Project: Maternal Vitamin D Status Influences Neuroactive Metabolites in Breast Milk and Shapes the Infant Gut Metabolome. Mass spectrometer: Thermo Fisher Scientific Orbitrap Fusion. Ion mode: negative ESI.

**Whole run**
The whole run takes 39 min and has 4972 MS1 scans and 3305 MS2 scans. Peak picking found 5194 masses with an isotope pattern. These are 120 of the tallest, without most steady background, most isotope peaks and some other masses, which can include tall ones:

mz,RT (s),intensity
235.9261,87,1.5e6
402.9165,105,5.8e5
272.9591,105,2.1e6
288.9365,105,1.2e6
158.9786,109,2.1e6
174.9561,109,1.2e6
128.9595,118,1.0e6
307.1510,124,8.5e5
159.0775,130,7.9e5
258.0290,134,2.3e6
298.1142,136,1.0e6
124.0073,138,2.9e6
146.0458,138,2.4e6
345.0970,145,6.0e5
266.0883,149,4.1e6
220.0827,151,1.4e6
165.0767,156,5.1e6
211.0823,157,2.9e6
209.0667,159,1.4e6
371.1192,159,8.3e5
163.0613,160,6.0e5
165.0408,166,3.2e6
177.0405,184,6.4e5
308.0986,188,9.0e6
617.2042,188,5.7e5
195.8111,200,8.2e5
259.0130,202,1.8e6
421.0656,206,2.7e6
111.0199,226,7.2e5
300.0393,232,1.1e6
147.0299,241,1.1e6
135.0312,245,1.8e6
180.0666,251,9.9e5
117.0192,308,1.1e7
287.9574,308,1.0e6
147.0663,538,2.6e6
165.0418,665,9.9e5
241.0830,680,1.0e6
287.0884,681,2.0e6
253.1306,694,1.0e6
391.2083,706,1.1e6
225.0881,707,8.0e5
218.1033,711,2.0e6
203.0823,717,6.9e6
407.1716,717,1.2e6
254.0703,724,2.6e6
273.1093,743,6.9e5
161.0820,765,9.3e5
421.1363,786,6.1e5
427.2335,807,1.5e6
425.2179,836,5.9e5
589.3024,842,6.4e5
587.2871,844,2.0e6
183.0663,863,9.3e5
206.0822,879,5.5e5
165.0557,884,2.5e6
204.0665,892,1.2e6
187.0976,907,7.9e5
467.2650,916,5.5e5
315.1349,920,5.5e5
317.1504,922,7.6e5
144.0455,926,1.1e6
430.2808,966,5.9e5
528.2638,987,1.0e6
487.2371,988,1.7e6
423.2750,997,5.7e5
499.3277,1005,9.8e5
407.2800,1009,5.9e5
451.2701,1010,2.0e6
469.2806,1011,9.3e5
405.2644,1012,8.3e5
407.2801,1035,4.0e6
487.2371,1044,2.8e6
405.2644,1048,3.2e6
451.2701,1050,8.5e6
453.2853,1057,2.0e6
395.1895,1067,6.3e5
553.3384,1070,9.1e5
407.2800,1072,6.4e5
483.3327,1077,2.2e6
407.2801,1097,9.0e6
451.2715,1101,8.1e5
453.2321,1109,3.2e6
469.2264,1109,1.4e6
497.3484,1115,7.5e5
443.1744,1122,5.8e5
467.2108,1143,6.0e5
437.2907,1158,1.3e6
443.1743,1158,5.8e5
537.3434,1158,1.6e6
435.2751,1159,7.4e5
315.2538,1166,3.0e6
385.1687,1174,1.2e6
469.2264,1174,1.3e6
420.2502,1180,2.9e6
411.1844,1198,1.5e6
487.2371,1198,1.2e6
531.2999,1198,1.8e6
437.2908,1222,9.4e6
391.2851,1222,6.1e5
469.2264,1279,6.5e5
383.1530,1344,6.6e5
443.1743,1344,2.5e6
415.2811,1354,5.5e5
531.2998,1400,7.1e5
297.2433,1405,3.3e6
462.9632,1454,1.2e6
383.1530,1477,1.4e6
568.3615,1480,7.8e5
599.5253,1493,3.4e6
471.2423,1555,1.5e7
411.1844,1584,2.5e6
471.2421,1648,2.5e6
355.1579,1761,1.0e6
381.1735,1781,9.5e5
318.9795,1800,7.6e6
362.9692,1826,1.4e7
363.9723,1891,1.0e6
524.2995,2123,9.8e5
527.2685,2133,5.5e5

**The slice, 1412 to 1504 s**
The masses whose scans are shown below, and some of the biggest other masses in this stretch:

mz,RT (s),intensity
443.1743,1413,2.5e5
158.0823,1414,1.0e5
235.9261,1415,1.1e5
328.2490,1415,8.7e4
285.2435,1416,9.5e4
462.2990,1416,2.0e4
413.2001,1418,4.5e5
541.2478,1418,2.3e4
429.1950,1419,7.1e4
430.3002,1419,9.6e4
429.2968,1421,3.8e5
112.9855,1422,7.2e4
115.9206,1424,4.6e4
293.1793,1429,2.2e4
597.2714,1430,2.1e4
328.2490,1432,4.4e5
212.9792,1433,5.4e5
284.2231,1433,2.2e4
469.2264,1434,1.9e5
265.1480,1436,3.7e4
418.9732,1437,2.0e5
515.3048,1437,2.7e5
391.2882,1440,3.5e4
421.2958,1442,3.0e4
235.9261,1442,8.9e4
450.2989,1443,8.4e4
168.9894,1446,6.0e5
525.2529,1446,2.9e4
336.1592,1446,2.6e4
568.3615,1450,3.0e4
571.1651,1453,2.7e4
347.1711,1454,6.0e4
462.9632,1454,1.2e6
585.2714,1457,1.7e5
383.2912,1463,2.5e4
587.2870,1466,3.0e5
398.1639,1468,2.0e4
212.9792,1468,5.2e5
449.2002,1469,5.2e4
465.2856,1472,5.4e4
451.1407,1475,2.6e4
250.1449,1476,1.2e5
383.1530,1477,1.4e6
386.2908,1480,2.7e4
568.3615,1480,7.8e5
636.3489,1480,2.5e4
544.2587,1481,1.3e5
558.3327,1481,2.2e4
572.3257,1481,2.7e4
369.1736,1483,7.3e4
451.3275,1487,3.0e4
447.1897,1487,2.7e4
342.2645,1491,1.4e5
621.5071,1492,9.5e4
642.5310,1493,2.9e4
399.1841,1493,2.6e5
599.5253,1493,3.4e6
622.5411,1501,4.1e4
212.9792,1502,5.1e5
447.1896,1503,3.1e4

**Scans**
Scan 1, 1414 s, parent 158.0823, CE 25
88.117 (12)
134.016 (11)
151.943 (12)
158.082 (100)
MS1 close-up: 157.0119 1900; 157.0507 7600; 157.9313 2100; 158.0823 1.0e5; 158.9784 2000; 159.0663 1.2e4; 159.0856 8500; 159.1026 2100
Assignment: Ion formula probably C7H12NO3-.

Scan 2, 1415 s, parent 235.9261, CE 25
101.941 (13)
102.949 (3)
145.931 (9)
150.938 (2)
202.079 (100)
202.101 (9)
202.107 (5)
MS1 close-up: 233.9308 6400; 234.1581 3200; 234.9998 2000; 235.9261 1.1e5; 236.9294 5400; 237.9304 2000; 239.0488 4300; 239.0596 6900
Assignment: Reads as inorganic or metal-containing ion.

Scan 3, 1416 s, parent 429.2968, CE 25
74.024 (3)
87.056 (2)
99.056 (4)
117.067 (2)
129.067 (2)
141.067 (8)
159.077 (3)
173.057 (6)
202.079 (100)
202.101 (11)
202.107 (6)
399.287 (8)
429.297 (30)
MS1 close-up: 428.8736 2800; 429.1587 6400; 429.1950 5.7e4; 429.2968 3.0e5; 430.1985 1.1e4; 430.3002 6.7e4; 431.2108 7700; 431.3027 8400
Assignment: Not annotated.

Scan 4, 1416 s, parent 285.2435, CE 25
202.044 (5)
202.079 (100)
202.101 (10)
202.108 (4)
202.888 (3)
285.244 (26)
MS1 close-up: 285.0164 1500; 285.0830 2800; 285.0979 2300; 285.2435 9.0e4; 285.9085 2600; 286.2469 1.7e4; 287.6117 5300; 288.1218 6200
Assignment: Ion formula probably C17H33O3-. Some main peaks are unassigned, so the spectrum may be mixed.

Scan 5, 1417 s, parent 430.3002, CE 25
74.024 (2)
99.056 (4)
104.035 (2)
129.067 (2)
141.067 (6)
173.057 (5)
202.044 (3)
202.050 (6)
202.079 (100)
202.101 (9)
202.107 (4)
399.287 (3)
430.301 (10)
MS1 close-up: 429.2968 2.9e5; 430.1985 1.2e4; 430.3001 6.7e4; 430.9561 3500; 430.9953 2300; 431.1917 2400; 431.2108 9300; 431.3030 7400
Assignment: Formula candidates: C23H44NO4S-, score 0.21.

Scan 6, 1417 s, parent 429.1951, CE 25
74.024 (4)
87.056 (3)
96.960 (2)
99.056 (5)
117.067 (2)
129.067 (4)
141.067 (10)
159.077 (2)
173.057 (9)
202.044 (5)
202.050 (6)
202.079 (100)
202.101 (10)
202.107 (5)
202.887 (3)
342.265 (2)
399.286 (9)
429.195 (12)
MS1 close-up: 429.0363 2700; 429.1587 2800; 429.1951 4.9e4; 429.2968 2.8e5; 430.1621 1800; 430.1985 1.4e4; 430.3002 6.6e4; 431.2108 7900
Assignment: Unknown. The spectrum may be mixed.

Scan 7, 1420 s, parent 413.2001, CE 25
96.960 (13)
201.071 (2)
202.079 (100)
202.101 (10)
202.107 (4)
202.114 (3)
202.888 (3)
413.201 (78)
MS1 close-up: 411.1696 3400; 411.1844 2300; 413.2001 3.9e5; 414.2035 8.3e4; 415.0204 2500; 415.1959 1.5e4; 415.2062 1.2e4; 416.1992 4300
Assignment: Formula candidates: C21H33O6S-, score 0.31.

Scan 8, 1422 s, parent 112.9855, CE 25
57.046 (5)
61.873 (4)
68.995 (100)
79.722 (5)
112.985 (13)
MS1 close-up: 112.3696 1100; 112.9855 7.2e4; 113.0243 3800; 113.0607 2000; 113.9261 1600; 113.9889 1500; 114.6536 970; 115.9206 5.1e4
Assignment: [M-H]- of C2HF3O2; best candidate, uncertain: Trifluoroacetic acid, O=C(O)C(F)(F)F. A better scan would help confirm this.
Ranked candidates for C2HF3O2 [M-H]-: Trifluoroacetic acid, O=C(O)C(F)(F)F (55%) | 2,2-difluoro-2-hydroxyacetyl fluoride, O=C(F)C(O)(F)F (6%) | 3,3,4-trifluorodioxetane, FC1OOC1(F)F (3%) | not listed (36%)
Assigned peaks: 68.995: CF3- (loss of CO2) | 112.985: precursor

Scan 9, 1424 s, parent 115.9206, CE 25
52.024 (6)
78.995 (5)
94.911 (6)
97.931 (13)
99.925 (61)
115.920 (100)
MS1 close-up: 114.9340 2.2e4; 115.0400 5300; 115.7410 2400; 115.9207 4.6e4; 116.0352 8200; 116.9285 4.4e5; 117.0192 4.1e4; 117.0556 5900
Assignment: Reads as inorganic or metal-containing ion.

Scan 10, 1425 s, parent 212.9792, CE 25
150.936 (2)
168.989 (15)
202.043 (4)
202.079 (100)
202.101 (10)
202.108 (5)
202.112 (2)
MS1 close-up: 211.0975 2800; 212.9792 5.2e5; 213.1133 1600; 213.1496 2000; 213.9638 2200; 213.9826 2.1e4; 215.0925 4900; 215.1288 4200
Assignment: Ion formula C4F7O2-; adduct and structure open. Some main peaks are unassigned, so the spectrum may be mixed.

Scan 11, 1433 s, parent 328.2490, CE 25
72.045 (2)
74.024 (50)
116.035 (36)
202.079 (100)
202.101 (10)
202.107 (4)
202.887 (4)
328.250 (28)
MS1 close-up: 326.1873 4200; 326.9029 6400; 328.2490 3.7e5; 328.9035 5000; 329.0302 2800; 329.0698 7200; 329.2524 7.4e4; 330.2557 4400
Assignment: Ion formula C18H34NO4-; adduct and structure open.

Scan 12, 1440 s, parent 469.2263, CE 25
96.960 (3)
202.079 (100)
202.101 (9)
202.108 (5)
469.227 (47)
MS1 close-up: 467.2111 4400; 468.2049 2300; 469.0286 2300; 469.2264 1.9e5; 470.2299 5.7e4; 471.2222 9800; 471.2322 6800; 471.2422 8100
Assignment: Probably not a sample metabolite as such: magnesium adduct ion, MgC18H36N3O8Na-.

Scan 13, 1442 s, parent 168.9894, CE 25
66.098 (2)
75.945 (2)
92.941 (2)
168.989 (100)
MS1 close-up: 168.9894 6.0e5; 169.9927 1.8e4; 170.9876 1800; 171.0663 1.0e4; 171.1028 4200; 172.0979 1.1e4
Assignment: Reads as inorganic or metal-containing ion. A better scan would help confirm this.

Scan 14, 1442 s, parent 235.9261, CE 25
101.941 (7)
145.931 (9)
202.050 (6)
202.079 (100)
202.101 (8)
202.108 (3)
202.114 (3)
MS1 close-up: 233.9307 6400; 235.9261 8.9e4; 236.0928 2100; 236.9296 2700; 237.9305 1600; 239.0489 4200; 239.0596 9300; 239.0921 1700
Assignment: Reads as inorganic or metal-containing ion.

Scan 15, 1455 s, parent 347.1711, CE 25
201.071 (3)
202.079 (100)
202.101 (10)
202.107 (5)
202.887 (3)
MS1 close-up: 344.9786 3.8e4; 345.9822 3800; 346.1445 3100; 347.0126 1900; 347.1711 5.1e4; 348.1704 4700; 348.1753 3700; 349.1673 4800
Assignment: Ion formula probably C16H27O8-. Some main peaks are unassigned, so the spectrum may be mixed.

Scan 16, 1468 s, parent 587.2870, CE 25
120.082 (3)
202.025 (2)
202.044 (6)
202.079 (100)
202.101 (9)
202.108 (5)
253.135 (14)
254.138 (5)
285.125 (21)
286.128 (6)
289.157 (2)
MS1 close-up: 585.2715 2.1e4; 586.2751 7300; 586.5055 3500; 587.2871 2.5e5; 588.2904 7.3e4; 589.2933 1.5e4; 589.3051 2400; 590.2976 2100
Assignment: Unknown.

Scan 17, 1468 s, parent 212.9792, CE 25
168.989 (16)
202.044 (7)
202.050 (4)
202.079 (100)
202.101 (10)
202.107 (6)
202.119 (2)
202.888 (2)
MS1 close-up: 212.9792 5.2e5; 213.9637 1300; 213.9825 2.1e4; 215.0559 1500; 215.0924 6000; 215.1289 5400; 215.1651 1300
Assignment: Ion formula C4F7O2-; adduct and structure open. Some main peaks are unassigned, so the spectrum may be mixed.

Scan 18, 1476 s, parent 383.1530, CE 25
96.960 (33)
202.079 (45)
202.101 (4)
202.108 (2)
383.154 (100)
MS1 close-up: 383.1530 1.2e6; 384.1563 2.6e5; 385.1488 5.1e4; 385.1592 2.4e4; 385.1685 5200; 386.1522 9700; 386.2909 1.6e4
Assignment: Formula candidates: C19H27O6S-, score 0.33.

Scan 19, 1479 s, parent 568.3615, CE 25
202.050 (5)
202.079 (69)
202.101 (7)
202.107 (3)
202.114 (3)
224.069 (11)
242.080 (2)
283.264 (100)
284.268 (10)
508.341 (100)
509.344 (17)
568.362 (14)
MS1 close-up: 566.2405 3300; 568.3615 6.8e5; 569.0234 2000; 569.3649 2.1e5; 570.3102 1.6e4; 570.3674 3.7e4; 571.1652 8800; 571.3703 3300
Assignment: Lipid: LPC 18:0 (C26H54NO7P, [M+HCOO]-). The spectrum gives chain length, not branching or attachment site.
Assigned peaks: 202.050: C11H8NO3- | 224.069: C7H15NO5P- | 283.264: C18H35O2- | 508.341: C25H51NO7P- (loss of C2H4O2) | 568.362: precursor

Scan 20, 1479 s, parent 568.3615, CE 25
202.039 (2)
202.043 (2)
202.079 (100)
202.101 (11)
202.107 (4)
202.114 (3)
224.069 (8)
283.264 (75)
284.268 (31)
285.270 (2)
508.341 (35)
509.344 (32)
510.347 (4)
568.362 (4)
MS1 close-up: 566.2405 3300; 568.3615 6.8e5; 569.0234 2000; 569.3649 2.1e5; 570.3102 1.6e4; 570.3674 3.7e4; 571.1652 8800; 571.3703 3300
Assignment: Lipid: LPC 18:0 (C26H54NO7P, [M+HCOO]-).
Assigned peaks: 224.069: C7H15NO5P- | 283.264: C18H35O2- | 508.341: C25H51NO7P- (loss of C2H4O2) | 568.362: precursor

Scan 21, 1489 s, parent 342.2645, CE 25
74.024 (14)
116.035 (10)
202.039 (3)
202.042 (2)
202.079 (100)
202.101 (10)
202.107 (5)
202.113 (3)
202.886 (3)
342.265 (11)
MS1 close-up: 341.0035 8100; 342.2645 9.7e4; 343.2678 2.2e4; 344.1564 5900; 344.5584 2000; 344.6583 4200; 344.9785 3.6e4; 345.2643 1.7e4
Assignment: No annotation.

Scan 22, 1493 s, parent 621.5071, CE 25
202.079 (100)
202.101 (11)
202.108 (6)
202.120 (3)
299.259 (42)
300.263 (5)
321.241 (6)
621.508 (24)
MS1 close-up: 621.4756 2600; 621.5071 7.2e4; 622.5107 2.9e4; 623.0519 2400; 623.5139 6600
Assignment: Ion formula C36H70NaO6-; adduct and structure open. Another ion of the same compound would help confirm this.

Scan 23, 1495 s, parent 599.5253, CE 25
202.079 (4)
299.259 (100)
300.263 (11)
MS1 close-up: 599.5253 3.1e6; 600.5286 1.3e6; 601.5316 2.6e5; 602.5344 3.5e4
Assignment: Ion formula probably C36H71O6-.
Assigned peaks: 299.259: C18H35O3-

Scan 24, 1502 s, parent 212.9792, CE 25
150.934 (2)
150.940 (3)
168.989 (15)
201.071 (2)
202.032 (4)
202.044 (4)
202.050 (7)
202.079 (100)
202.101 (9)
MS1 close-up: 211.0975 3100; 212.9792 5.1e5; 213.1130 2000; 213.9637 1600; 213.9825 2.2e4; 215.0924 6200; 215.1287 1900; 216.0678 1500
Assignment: Ion formula C4F7O2-; adduct and structure open. Some main peaks are unassigned, so the spectrum may be mixed.

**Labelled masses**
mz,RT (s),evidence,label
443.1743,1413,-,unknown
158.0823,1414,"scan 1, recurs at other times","tentatively C7H12NO3- (perhaps background, or a peak's tail)"
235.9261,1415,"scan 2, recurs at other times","probably an inorganic or metal-containing ion (perhaps background, or a peak's tail)"
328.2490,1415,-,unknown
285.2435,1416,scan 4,tentatively C17H33O3- (the spectrum may be mixed)
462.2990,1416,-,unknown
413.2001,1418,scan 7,unknown
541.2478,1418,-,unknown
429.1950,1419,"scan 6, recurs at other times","unknown (perhaps background, or a peak's tail)"
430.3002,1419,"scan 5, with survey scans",probably an isotope peak of 429.2968
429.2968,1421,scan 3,unknown
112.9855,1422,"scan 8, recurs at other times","tentatively Trifluoroacetic acid, C2HF3O2 [M-H]-, usually a lab contaminant (perhaps background, or a peak's tail)"
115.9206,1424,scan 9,probably an inorganic or metal-containing ion
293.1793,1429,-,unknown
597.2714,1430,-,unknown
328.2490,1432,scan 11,probably C18H34NO4-
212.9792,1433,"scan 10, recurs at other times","probably C4F7O2- (the spectrum may be mixed) (perhaps background, or a peak's tail)"
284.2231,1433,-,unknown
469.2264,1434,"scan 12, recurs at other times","probably a magnesium adduct ion (perhaps background, or a peak's tail)"
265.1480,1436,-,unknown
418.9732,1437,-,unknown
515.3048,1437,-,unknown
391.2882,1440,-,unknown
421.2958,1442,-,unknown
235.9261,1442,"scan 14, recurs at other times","probably an inorganic or metal-containing ion (perhaps background, or a peak's tail)"
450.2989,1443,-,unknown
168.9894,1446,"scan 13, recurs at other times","probably an inorganic or metal-containing ion (perhaps background, or a peak's tail)"
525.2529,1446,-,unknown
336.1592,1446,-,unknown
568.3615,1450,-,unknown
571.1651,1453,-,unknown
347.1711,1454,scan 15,tentatively C16H27O8- (the spectrum may be mixed)
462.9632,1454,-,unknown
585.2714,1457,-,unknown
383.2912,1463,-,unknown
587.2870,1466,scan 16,unknown
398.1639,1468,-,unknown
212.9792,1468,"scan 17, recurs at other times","probably C4F7O2- (the spectrum may be mixed) (perhaps background, or a peak's tail)"
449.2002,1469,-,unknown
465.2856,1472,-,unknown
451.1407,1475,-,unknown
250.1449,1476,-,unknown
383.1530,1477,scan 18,unknown
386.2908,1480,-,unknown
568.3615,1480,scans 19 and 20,"LPC 18:0, C26H54NO7P [M+HCOO]-"
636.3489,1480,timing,probably [M+HCOO+HCOONa]- of the molecule that gives 568.3615 (LPC 18:0)
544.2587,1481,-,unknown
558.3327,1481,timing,probably [M+Cl]- of the molecule that gives 568.3615 (LPC 18:0)
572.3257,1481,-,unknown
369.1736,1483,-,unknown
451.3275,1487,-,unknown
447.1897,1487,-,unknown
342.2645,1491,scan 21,unknown
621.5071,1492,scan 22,probably C36H70NaO6-
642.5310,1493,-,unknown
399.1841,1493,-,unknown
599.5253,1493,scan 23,tentatively C36H71O6-
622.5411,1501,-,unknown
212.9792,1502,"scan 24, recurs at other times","probably C4F7O2- (the spectrum may be mixed) (perhaps background, or a peak's tail)"
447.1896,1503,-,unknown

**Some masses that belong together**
- At 1480 s, 3 masses probably come from one molecule, LPC 18:0 (C26H54NO7P): 568.3615 [M+HCOO]-, 558.3327 [M+Cl]- and 636.3489 [M+HCOO+HCOONa]-.